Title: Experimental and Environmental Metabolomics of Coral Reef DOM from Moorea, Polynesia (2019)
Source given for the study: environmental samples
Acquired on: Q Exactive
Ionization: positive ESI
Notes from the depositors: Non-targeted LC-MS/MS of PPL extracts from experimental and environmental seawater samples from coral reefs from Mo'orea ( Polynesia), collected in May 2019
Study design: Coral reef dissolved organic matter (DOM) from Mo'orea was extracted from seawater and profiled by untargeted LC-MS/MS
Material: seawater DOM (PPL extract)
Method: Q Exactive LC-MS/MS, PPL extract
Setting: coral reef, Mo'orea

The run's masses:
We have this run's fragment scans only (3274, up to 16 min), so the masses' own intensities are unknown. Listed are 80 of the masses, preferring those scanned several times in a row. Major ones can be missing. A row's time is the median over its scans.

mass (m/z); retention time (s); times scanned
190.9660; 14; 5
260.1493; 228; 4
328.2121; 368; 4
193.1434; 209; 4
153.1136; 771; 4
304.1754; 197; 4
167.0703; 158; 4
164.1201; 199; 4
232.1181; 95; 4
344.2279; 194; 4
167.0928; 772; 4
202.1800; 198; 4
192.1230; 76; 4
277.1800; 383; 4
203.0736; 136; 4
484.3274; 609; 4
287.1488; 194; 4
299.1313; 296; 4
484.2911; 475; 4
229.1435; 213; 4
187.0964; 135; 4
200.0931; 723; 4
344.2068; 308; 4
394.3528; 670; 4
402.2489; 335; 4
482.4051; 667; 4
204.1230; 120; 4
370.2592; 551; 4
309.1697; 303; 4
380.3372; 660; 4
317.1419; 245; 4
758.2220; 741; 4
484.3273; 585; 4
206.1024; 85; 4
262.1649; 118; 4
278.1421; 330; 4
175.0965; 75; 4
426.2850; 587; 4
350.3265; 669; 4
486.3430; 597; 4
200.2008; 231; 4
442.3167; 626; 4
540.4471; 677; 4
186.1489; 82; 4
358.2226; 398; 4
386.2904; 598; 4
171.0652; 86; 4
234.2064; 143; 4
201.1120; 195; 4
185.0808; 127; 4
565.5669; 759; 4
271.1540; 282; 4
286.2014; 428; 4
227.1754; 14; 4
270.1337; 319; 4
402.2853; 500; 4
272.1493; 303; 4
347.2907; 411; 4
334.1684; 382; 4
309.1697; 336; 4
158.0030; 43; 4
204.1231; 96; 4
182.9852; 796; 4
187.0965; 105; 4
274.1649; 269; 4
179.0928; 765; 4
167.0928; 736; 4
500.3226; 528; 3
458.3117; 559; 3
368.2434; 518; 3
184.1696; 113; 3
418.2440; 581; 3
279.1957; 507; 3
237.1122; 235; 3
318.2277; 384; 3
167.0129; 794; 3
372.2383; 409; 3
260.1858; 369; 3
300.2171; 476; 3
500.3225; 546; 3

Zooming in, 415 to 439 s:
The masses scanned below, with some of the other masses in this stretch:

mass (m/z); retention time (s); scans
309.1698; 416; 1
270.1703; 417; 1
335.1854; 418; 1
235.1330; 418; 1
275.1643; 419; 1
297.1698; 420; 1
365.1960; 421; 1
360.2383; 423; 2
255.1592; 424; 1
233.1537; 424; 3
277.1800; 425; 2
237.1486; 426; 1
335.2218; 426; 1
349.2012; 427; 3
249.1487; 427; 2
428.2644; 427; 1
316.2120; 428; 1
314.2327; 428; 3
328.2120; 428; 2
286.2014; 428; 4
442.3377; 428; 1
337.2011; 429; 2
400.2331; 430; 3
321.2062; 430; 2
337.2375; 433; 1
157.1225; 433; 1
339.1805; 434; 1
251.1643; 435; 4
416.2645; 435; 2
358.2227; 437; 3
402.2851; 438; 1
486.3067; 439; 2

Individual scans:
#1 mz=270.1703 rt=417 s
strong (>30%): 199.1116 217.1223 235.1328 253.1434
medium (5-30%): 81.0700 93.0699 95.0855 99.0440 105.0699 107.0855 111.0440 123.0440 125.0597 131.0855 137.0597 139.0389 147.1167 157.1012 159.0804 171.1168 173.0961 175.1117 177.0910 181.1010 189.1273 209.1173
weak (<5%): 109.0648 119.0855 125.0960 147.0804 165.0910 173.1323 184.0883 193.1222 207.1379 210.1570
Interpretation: Ion C14H24NO4+, likely [M+NH4]+ of C14H20O4; structure open. Estimated probability 0.99.
Annotated peaks: 81.0700 C6H9+ (loss of C8H15NO4) | 93.0699 C7H9+ (loss of C7H15NO4) | 95.0855 C7H11+ (loss of C7H13NO4) | 99.0440 C5H7O2+ (loss of C9H17NO2) | 105.0699 C8H9+ (loss of C6H15NO4) | 107.0855 C8H11+ (loss of C6H13NO4) | 109.0648 C7H9O+ (loss of C7H15NO3) | 111.0440 C6H7O2+ (loss of C8H17NO2) | 119.0855 C9H11+ (loss of C5H13NO4) | 123.0440 C7H7O2+ (loss of C7H17NO2) | 125.0597 C7H9O2+ (loss of C7H15NO2) | 137.0597 C8H9O2+ (loss of C6H15NO2) | 139.0389 C7H7O3+ (loss of C7H17NO) | 147.0804 C10H11O+ | 157.1012 C12H13+ | 159.0804 C11H11O+ | 171.1168 C13H15+ | 173.0961 C12H13O+ | 173.1323 C13H17+ | 175.1117 C12H15O+ | 177.0910 C11H13O2+ | 181.1010 C14H13+ | 189.1273 C13H17O+ | 193.1222 C12H17O2+ (loss of C2H7NO2) | 199.1116 C14H15O+ | 207.1379 C13H19O2+ (loss of CH5NO2) | 209.1173 C12H17O3+ (loss of C2H7NO) | 217.1223 C14H17O2+ (loss of 2 H2O + NH3) | 235.1328 C14H19O3+ (loss of H2O + NH3) | 253.1434 C14H21O4+ (loss of NH3)

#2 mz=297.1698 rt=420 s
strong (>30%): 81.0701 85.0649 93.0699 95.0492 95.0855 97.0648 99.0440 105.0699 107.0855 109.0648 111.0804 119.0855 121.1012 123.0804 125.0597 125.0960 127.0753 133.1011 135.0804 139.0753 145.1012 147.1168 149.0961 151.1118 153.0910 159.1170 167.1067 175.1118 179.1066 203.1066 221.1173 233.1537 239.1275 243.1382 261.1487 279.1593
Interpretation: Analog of Walleminone (C=C1CC(O)C(O)C(C)C(=O)CC2C1CC2(C)C); mass difference +43.9898, +CO2. Likely C16H24O5, observed as [M+H]+. The scaffold is a hypothesis.
Annotated peaks: 81.0701 C6H9+ | 85.0649 C5H9O+ | 93.0699 C7H9+ | 95.0492 C6H7O+ | 95.0855 C7H11+ | 97.0648 C6H9O+ | 99.0440 C5H7O2+ (loss of C11H18O3) | 105.0699 C8H9+ (loss of C8H16O5) | 107.0855 C8H11+ (loss of C8H14O5) | 109.0648 C7H9O+ (loss of C9H16O4) | 111.0804 C7H11O+ (loss of C9H14O4) | 119.0855 C9H11+ (loss of C7H14O5) | 125.0597 C7H9O2+ (loss of C9H16O3) | 139.0753 C8H11O2+ (loss of C8H14O3) | 179.1066 C11H15O2+ (loss of C5H10O3) | 233.1537 C15H21O2+ (loss of CH2O2 + H2O) | 261.1487 C16H21O3+ (loss of 2 H2O) | 279.1593 C16H23O4+ (loss of H2O)

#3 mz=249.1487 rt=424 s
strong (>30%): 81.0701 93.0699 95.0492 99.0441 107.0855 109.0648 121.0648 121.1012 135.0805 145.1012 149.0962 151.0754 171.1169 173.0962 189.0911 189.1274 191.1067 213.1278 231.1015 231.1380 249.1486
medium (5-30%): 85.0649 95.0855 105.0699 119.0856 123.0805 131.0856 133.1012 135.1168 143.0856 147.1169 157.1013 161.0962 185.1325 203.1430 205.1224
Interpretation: Composition C15H21O3+; not identified further. Estimated probability 1.00.
Annotated peaks: 81.0701 C6H9+ (loss of C9H12O3) | 85.0649 C5H9O+ (loss of C10H12O2) | 93.0699 C7H9+ (loss of C8H12O3) | 95.0492 C6H7O+ (loss of C9H14O2) | 95.0855 C7H11+ (loss of C8H10O3) | 99.0441 C5H7O2+ (loss of C10H14O) | 105.0699 C8H9+ (loss of C7H12O3) | 107.0855 C8H11+ (loss of C7H10O3) | 109.0648 C7H9O+ (loss of C8H12O2) | 119.0856 C9H11+ (loss of C6H10O3) | 135.1168 C10H15+ (loss of C5H6O3) | 143.0856 C11H11+ (loss of C4H10O3) | 151.0754 C9H11O2+ (loss of C6H10O) | 157.1013 C12H13+ (loss of C3H8O3) | 161.0962 C11H13O+ (loss of C4H8O2) | 171.1169 C13H15+ (loss of C2H6O3) | 173.0962 C12H13O+ (loss of C3H8O2) | 185.1325 C14H17+ (loss of CH2O2 + H2O) | 189.0911 C12H13O2+ (loss of C3H8O) | 189.1274 C13H17O+ (loss of C2H4O2) | 191.1067 C12H15O2+ (loss of C3H6O) | 203.1430 C14H19O+ (loss of CH2O2) | 205.1224 C13H17O2+ (loss of C2H4O) | 213.1278 C15H17O+ (loss of 2 H2O) | 231.1380 C15H19O2+ (loss of H2O) | 249.1486 C15H21O3+ precursor

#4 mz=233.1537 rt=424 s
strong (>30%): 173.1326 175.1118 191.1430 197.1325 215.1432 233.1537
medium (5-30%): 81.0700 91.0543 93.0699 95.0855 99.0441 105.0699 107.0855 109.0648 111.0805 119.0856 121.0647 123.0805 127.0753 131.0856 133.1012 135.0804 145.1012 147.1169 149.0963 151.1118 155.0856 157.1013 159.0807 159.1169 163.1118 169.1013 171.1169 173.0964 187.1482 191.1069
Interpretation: Composition C15H21O2+; not identified further. Estimated probability 1.00.
Annotated peaks: 81.0700 C6H9+ (loss of C9H12O2) | 91.0543 C7H7+ (loss of C8H14O2) | 93.0699 C7H9+ (loss of C8H12O2) | 95.0855 C7H11+ (loss of C8H10O2) | 99.0441 C5H7O2+ (loss of C10H14) | 105.0699 C8H9+ (loss of C7H12O2) | 107.0855 C8H11+ (loss of C7H10O2) | 109.0648 C7H9O+ (loss of C8H12O) | 111.0805 C7H11O+ (loss of C8H10O) | 119.0856 C9H11+ (loss of C6H10O2) | 155.0856 C12H11+ | 157.1013 C12H13+ (loss of C3H8O2) | 159.0807 C11H11O+ (loss of C4H10O) | 163.1118 C11H15O+ (loss of C4H6O) | 169.1013 C13H13+ | 171.1169 C13H15+ (loss of C2H6O2) | 173.0964 C12H13O+ (loss of C3H8O) | 173.1326 C13H17+ (loss of C2H4O2) | 175.1118 C12H15O+ (loss of C3H6O) | 187.1482 C14H19+ (loss of CH2O2) | 191.1069 C12H15O2+ (loss of C3H6) | 191.1430 C13H19O+ (loss of C2H2O) | 197.1325 C15H17+ (loss of 2 H2O) | 215.1432 C15H19O+ (loss of H2O) | 233.1537 C15H21O2+ precursor

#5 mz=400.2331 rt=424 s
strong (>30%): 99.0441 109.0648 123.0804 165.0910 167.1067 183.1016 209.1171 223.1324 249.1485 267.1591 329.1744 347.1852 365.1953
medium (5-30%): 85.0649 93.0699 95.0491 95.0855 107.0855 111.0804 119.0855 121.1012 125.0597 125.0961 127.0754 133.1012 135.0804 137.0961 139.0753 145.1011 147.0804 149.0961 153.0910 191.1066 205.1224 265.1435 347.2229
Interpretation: Ion C20H34NO7+, likely [M+NH4]+ of C20H30O7; structure open. Estimated probability 0.99.
Annotated peaks: 85.0649 C5H9O+ | 93.0699 C7H9+ | 95.0491 C6H7O+ | 95.0855 C7H11+ | 99.0441 C5H7O2+ | 107.0855 C8H11+ | 109.0648 C7H9O+ | 111.0804 C7H11O+ | 119.0855 C9H11+ | 125.0597 C7H9O2+ | 139.0753 C8H11O2+ | 147.0804 C10H11O+ | 183.1016 C10H15O3+ | 191.1066 C12H15O2+ | 205.1224 C13H17O2+ (loss of C7H17NO5) | 209.1171 C12H17O3+ (loss of C8H17NO4) | 223.1324 C13H19O3+ (loss of C7H15NO4) | 249.1485 C15H21O3+ (loss of C5H13NO4) | 265.1435 C15H21O4+ (loss of C5H13NO3) | 267.1591 C15H23O4+ (loss of C5H11NO3) | 329.1744 C20H25O4+ | 347.1852 C20H27O5+ (loss of 2 H2O + NH3) | 365.1953 C20H29O6+ (loss of H2O + NH3)

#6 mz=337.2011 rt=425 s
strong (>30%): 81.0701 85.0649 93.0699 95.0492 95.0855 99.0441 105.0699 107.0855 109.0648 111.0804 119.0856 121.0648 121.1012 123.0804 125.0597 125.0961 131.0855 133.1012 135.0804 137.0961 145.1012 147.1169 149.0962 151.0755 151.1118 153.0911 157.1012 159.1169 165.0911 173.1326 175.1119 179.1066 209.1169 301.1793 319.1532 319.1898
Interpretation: Composition C19H29O5+; not identified further. A better scan would help confirm this. Estimated probability 0.98.
Annotated peaks: 81.0701 C6H9+ | 85.0649 C5H9O+ | 93.0699 C7H9+ | 95.0492 C6H7O+ | 95.0855 C7H11+ | 99.0441 C5H7O2+ | 105.0699 C8H9+ | 107.0855 C8H11+ | 109.0648 C7H9O+ | 111.0804 C7H11O+ | 119.0856 C9H11+ | 125.0597 C7H9O2+ | 151.0755 C9H11O2+ (loss of C10H18O3) | 157.1012 C12H13+ (loss of C7H16O5) | 173.1326 C13H17+ (loss of C6H12O5) | 175.1119 C12H15O+ (loss of C7H14O4) | 179.1066 C11H15O2+ (loss of C8H14O3) | 209.1169 C12H17O3+ (loss of C7H12O2) | 301.1793 C19H25O3+ (loss of 2 H2O) | 319.1898 C19H27O4+ (loss of H2O)

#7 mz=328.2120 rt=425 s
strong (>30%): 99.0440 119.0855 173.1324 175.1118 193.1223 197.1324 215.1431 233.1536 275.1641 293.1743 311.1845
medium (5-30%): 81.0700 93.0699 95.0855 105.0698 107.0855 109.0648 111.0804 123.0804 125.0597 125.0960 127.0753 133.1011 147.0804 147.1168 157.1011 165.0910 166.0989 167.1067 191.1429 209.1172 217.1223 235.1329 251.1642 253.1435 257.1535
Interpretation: Ion C17H30NO5+, likely [M+NH4]+ of C17H26O5; structure open. Estimated probability 0.99.
Annotated peaks: 81.0700 C6H9+ | 93.0699 C7H9+ | 95.0855 C7H11+ | 99.0440 C5H7O2+ | 105.0698 C8H9+ | 107.0855 C8H11+ | 109.0648 C7H9O+ | 111.0804 C7H11O+ | 119.0855 C9H11+ | 125.0597 C7H9O2+ | 147.0804 C10H11O+ | 157.1011 C12H13+ | 166.0989 C10H14O2+• | 173.1324 C13H17+ | 175.1118 C12H15O+ | 191.1429 C13H19O+ (loss of C4H11NO4) | 193.1223 C12H17O2+ (loss of C5H13NO3) | 197.1324 C15H17+ | 209.1172 C12H17O3+ (loss of C5H13NO2) | 215.1431 C15H19O+ | 217.1223 C14H17O2+ | 233.1536 C15H21O2+ | 235.1329 C14H19O3+ | 251.1642 C15H23O3+ (loss of C2H7NO2) | 253.1435 C14H21O4+ (loss of C3H9NO) | 257.1535 C17H21O2+ | 275.1641 C17H23O3+ (loss of 2 H2O + NH3) | 293.1743 C17H25O4+ (loss of H2O + NH3)

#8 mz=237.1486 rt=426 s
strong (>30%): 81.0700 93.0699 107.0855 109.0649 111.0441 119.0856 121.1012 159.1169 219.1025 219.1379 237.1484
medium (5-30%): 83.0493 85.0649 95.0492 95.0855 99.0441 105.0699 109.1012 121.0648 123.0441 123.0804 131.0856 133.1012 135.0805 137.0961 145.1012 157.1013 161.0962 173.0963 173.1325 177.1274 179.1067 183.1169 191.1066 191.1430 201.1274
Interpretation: Composition C14H21O3+; not identified further. Estimated probability 1.00.
Annotated peaks: 81.0700 C6H9+ (loss of C8H12O3) | 83.0493 C5H7O+ (loss of C9H14O2) | 85.0649 C5H9O+ (loss of C9H12O2) | 93.0699 C7H9+ (loss of C7H12O3) | 95.0492 C6H7O+ (loss of C8H14O2) | 95.0855 C7H11+ (loss of C7H10O3) | 99.0441 C5H7O2+ (loss of C9H14O) | 105.0699 C8H9+ (loss of C6H12O3) | 107.0855 C8H11+ (loss of C6H10O3) | 109.0649 C7H9O+ (loss of C7H12O2) | 109.1012 C8H13+ (loss of C6H8O3) | 111.0441 C6H7O2+ (loss of C8H14O) | 119.0856 C9H11+ (loss of C5H10O3) | 123.0441 C7H7O2+ (loss of C7H14O) | 157.1013 C12H13+ | 161.0962 C11H13O+ (loss of C3H8O2) | 173.0963 C12H13O+ | 173.1325 C13H17+ (loss of CH2O2 + H2O) | 177.1274 C12H17O+ (loss of C2H4O2) | 179.1067 C11H15O2+ (loss of C3H6O) | 183.1169 C14H15+ (loss of 3 H2O) | 191.1066 C12H15O2+ (loss of C2H6O) | 191.1430 C13H19O+ (loss of CH2O2) | 201.1274 C14H17O+ (loss of 2 H2O) | 219.1379 C14H19O2+ (loss of H2O) | 237.1484 C14H21O3+ precursor

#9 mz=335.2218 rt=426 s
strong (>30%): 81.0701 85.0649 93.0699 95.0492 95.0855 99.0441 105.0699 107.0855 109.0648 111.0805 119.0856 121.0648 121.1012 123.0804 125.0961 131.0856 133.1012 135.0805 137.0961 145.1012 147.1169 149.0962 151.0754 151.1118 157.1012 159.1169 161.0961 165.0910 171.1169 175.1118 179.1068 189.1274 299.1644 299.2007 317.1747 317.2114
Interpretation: Composition C20H31O4+; not identified further. Estimated probability 1.00.
Annotated peaks: 81.0701 C6H9+ | 85.0649 C5H9O+ | 93.0699 C7H9+ | 95.0492 C6H7O+ | 95.0855 C7H11+ | 99.0441 C5H7O2+ | 105.0699 C8H9+ | 107.0855 C8H11+ | 109.0648 C7H9O+ | 111.0805 C7H11O+ | 119.0856 C9H11+ | 151.0754 C9H11O2+ (loss of C11H20O2) | 157.1012 C12H13+ (loss of C8H18O4) | 161.0961 C11H13O+ (loss of C9H18O3) | 171.1169 C13H15+ (loss of C7H16O4) | 175.1118 C12H15O+ (loss of C8H16O3) | 179.1068 C11H15O2+ (loss of C9H16O2) | 189.1274 C13H17O+ (loss of C7H14O3) | 299.2007 C20H27O2+ (loss of 2 H2O) | 317.2114 C20H29O3+ (loss of H2O)

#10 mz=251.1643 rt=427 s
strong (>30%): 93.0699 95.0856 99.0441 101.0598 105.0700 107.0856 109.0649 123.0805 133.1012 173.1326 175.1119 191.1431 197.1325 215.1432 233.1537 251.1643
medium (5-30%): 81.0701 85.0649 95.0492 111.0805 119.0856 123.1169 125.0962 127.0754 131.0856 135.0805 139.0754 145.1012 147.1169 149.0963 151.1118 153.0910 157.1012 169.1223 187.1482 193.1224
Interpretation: Level 3: related to the [M+H]+ ion of 7-methylidene-10-oxo-4-propan-2-ylundec-5-enoic acid, C=C(C=CC(CCC(=O)O)C(C)C)CCC(C)=O, with -H2 (-2.0157 Da). Formula C15H22O3, [M+H]+. The link is tentative.
Annotated peaks: 81.0701 C6H9+ (loss of C9H14O3) | 85.0649 C5H9O+ (loss of C10H14O2) | 93.0699 C7H9+ (loss of C8H14O3) | 95.0492 C6H7O+ (loss of C9H16O2) | 95.0856 C7H11+ (loss of C8H12O3) | 99.0441 C5H7O2+ (loss of C10H16O) | 101.0598 C5H9O2+ (loss of C10H14O) | 105.0700 C8H9+ (loss of C7H14O3) | 107.0856 C8H11+ (loss of C7H12O3) | 109.0649 C7H9O+ (loss of C8H14O2) | 111.0805 C7H11O+ (loss of C8H12O2) | 119.0856 C9H11+ (loss of C6H12O3) | 139.0754 C8H11O2+ (loss of C7H12O) | 157.1012 C12H13+ | 173.1326 C13H17+ (loss of C2H6O3) | 175.1119 C12H15O+ (loss of C3H8O2) | 187.1482 C14H19+ (loss of CH2O2 + H2O) | 191.1431 C13H19O+ (loss of C2H4O2) | 193.1224 C12H17O2+ (loss of C3H6O) | 197.1325 C15H17+ (loss of 3 H2O) | 215.1432 C15H19O+ (loss of 2 H2O) | 233.1537 C15H21O2+ (loss of H2O) | 251.1643 C15H23O3+ precursor

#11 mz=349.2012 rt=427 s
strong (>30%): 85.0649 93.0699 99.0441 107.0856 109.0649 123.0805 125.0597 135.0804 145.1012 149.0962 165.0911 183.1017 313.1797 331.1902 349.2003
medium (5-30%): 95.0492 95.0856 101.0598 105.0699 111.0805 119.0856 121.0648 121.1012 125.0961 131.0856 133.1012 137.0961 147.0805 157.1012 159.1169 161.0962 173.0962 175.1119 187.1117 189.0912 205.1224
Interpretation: Composition C20H29O5+; not identified further. Estimated probability 0.99.
Annotated peaks: 85.0649 C5H9O+ | 93.0699 C7H9+ | 95.0492 C6H7O+ | 95.0856 C7H11+ | 99.0441 C5H7O2+ | 101.0598 C5H9O2+ | 105.0699 C8H9+ | 107.0856 C8H11+ | 109.0649 C7H9O+ | 111.0805 C7H11O+ | 119.0856 C9H11+ | 125.0597 C7H9O2+ | 147.0805 C10H11O+ | 157.1012 C12H13+ (loss of C8H16O5) | 161.0962 C11H13O+ (loss of C9H16O4) | 173.0962 C12H13O+ (loss of C8H16O4) | 175.1119 C12H15O+ (loss of C8H14O4) | 183.1017 C10H15O3+ (loss of C10H14O2) | 187.1117 C13H15O+ (loss of C7H14O4) | 189.0912 C12H13O2+ (loss of C8H16O3) | 205.1224 C13H17O2+ (loss of C7H12O3) | 313.1797 C20H25O3+ (loss of 2 H2O) | 331.1902 C20H27O4+ (loss of H2O) | 349.2003 C20H29O5+ precursor

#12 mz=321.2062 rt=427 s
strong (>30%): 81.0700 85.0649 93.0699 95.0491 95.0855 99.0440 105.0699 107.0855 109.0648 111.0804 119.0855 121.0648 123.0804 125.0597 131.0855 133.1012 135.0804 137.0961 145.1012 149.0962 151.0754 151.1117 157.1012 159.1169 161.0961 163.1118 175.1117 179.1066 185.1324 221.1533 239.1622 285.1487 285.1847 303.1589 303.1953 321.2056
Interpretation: Composition C19H29O4+; not identified further. Estimated probability 1.00.
Annotated peaks: 81.0700 C6H9+ | 85.0649 C5H9O+ | 93.0699 C7H9+ | 95.0491 C6H7O+ | 95.0855 C7H11+ | 99.0440 C5H7O2+ | 105.0699 C8H9+ | 107.0855 C8H11+ | 109.0648 C7H9O+ | 111.0804 C7H11O+ | 119.0855 C9H11+ | 125.0597 C7H9O2+ (loss of C12H20O2) | 151.0754 C9H11O2+ (loss of C10H18O2) | 157.1012 C12H13+ (loss of C7H16O4) | 161.0961 C11H13O+ (loss of C8H16O3) | 163.1118 C11H15O+ (loss of C8H14O3) | 175.1117 C12H15O+ (loss of C7H14O3) | 179.1066 C11H15O2+ (loss of C8H14O2) | 185.1324 C14H17+ (loss of C5H12O4) | 221.1533 C14H21O2+ (loss of C5H8O2) | 285.1847 C19H25O2+ (loss of 2 H2O) | 303.1953 C19H27O3+ (loss of H2O) | 321.2056 C19H29O4+ precursor

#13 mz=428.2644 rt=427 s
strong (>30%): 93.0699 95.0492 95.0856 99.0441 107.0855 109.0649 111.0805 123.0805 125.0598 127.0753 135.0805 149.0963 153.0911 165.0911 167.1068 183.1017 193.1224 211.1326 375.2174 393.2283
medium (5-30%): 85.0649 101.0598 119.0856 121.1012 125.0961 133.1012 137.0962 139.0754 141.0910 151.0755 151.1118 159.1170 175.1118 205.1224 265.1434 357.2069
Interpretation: Ion C22H38NO7+, likely [M+NH4]+ of C22H34O7; structure open. Estimated probability 0.98.
Annotated peaks: 85.0649 C5H9O+ | 93.0699 C7H9+ | 95.0492 C6H7O+ | 95.0856 C7H11+ | 99.0441 C5H7O2+ | 101.0598 C5H9O2+ | 107.0855 C8H11+ | 109.0649 C7H9O+ | 111.0805 C7H11O+ | 119.0856 C9H11+ | 125.0598 C7H9O2+ | 139.0754 C8H11O2+ | 141.0910 C8H13O2+ | 151.0755 C9H11O2+ | 175.1118 C12H15O+ | 183.1017 C10H15O3+ | 193.1224 C12H17O2+ | 205.1224 C13H17O2+ | 211.1326 C12H19O3+ | 265.1434 C15H21O4+ (loss of C7H17NO3) | 357.2069 C22H29O4+ | 375.2174 C22H31O5+ (loss of 2 H2O + NH3) | 393.2283 C22H33O6+ (loss of H2O + NH3)

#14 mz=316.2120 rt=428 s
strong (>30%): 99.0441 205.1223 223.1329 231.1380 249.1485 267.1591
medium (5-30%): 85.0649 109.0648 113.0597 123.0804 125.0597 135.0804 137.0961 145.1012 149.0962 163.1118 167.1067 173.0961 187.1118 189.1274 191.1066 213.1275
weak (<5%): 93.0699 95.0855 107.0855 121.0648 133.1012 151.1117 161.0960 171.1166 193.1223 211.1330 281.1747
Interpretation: Ion C16H30NO5+, likely [M+NH4]+ of C16H26O5; structure open. Estimated probability 0.98.
Annotated peaks: 85.0649 C5H9O+ | 93.0699 C7H9+ | 95.0855 C7H11+ | 99.0441 C5H7O2+ | 107.0855 C8H11+ | 109.0648 C7H9O+ | 113.0597 C6H9O2+ | 125.0597 C7H9O2+ (loss of C9H21NO3) | 161.0960 C11H13O+ | 163.1118 C11H15O+ | 171.1166 C13H15+ | 173.0961 C12H13O+ | 187.1118 C13H15O+ | 189.1274 C13H17O+ | 205.1223 C13H17O2+ | 211.1330 C12H19O3+ (loss of C4H11NO2) | 213.1275 C15H17O+ | 223.1329 C13H19O3+ | 231.1380 C15H19O2+ | 249.1485 C15H21O3+ | 267.1591 C15H23O4+ | 281.1747 C16H25O4+ (loss of H2O + NH3)

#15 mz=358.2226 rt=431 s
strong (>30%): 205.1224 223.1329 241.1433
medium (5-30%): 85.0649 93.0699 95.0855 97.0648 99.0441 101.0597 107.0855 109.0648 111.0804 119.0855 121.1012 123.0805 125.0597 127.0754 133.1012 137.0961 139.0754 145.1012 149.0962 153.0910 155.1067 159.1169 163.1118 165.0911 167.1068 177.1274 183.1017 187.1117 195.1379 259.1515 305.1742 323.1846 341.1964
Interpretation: Composition C18H32NO6+; not identified further. Estimated probability 1.00.
Annotated peaks: 85.0649 C5H9O+ | 93.0699 C7H9+ | 95.0855 C7H11+ | 97.0648 C6H9O+ | 99.0441 C5H7O2+ | 101.0597 C5H9O2+ | 107.0855 C8H11+ | 109.0648 C7H9O+ | 111.0804 C7H11O+ | 119.0855 C9H11+ | 125.0597 C7H9O2+ | 139.0754 C8H11O2+ | 155.1067 C9H15O2+ | 163.1118 C11H15O+ (loss of C7H17NO5) | 177.1274 C12H17O+ (loss of C6H15NO5) | 183.1017 C10H15O3+ (loss of C8H17NO3) | 187.1117 C13H15O+ | 195.1379 C12H19O2+ (loss of C6H13NO4) | 223.1329 C13H19O3+ (loss of C5H13NO3) | 241.1433 C13H21O4+ (loss of C5H11NO2) | 305.1742 C18H25O4+ (loss of 2 H2O + NH3) | 323.1846 C18H27O5+ (loss of H2O + NH3) | 341.1964 C18H29O6+ (loss of NH3)

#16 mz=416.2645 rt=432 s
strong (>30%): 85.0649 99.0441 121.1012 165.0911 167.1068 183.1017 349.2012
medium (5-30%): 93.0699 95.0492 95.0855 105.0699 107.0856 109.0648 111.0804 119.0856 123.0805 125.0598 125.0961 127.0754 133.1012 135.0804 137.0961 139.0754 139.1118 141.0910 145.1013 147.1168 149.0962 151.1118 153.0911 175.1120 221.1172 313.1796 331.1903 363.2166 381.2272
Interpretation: Ion C21H38NO7+, likely [M+NH4]+ of C21H34O7; structure open. Estimated probability 0.99.
Annotated peaks: 85.0649 C5H9O+ | 93.0699 C7H9+ | 95.0492 C6H7O+ | 95.0855 C7H11+ | 99.0441 C5H7O2+ | 105.0699 C8H9+ | 107.0856 C8H11+ | 109.0648 C7H9O+ | 111.0804 C7H11O+ | 119.0856 C9H11+ | 125.0598 C7H9O2+ | 139.0754 C8H11O2+ | 139.1118 C9H15O+ | 141.0910 C8H13O2+ | 175.1120 C12H15O+ | 183.1017 C10H15O3+ | 221.1172 C13H17O3+ | 313.1796 C20H25O3+ | 331.1903 C20H27O4+ | 349.2012 C20H29O5+ | 363.2166 C21H31O5+ (loss of 2 H2O + NH3) | 381.2272 C21H33O6+ (loss of H2O + NH3)

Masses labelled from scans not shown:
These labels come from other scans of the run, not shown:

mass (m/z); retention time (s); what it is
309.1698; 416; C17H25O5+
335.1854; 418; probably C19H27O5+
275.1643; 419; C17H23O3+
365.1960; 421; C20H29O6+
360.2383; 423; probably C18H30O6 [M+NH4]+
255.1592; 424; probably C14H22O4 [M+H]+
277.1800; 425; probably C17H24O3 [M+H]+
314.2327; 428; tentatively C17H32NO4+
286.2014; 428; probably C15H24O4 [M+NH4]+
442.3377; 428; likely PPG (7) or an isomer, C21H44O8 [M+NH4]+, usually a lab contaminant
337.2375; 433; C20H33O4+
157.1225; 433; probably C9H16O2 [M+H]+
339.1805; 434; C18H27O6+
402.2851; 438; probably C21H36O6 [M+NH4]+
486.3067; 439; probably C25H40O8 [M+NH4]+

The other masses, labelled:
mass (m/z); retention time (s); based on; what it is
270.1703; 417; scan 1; probably C14H20O4 [M+NH4]+
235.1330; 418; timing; probably [M+H-H2O]+ of the molecule that gives 270.1703 (C14H20O4)
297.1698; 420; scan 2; probably C16H24O5 [M+H]+
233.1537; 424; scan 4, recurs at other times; C15H21O2+ (perhaps background, or a peak's tail)
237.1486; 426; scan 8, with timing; probably [M+H-H2O]+ of the molecule that gives 255.1592 (C14H22O4)
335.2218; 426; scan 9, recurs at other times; C20H31O4+ (perhaps background, or a peak's tail)
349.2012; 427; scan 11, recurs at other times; C20H29O5+ (perhaps background, or a peak's tail)
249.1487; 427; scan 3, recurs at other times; C15H21O3+ (perhaps background, or a peak's tail)
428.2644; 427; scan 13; probably C22H34O7 [M+NH4]+
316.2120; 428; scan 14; probably C16H26O5 [M+NH4]+
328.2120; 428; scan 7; probably C17H26O5 [M+NH4]+
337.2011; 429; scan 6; probably C19H29O5+
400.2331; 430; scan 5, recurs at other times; probably C20H30O7 [M+NH4]+ (perhaps background, or a peak's tail)
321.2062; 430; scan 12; C19H29O4+
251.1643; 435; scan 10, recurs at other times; probably C15H22O3 [M+H]+ (perhaps background, or a peak's tail)
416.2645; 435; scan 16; probably C21H34O7 [M+NH4]+
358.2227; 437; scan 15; C18H32NO6+

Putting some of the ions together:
- At 417 s, 2 masses probably come from one molecule, C14H20O4: 270.1703 [M+NH4]+ and 235.1330 [M+H-H2O]+.
- At 424 s, 2 masses probably come from one molecule, C14H22O4: 255.1592 [M+H]+ and 237.1486 [M+H-H2O]+.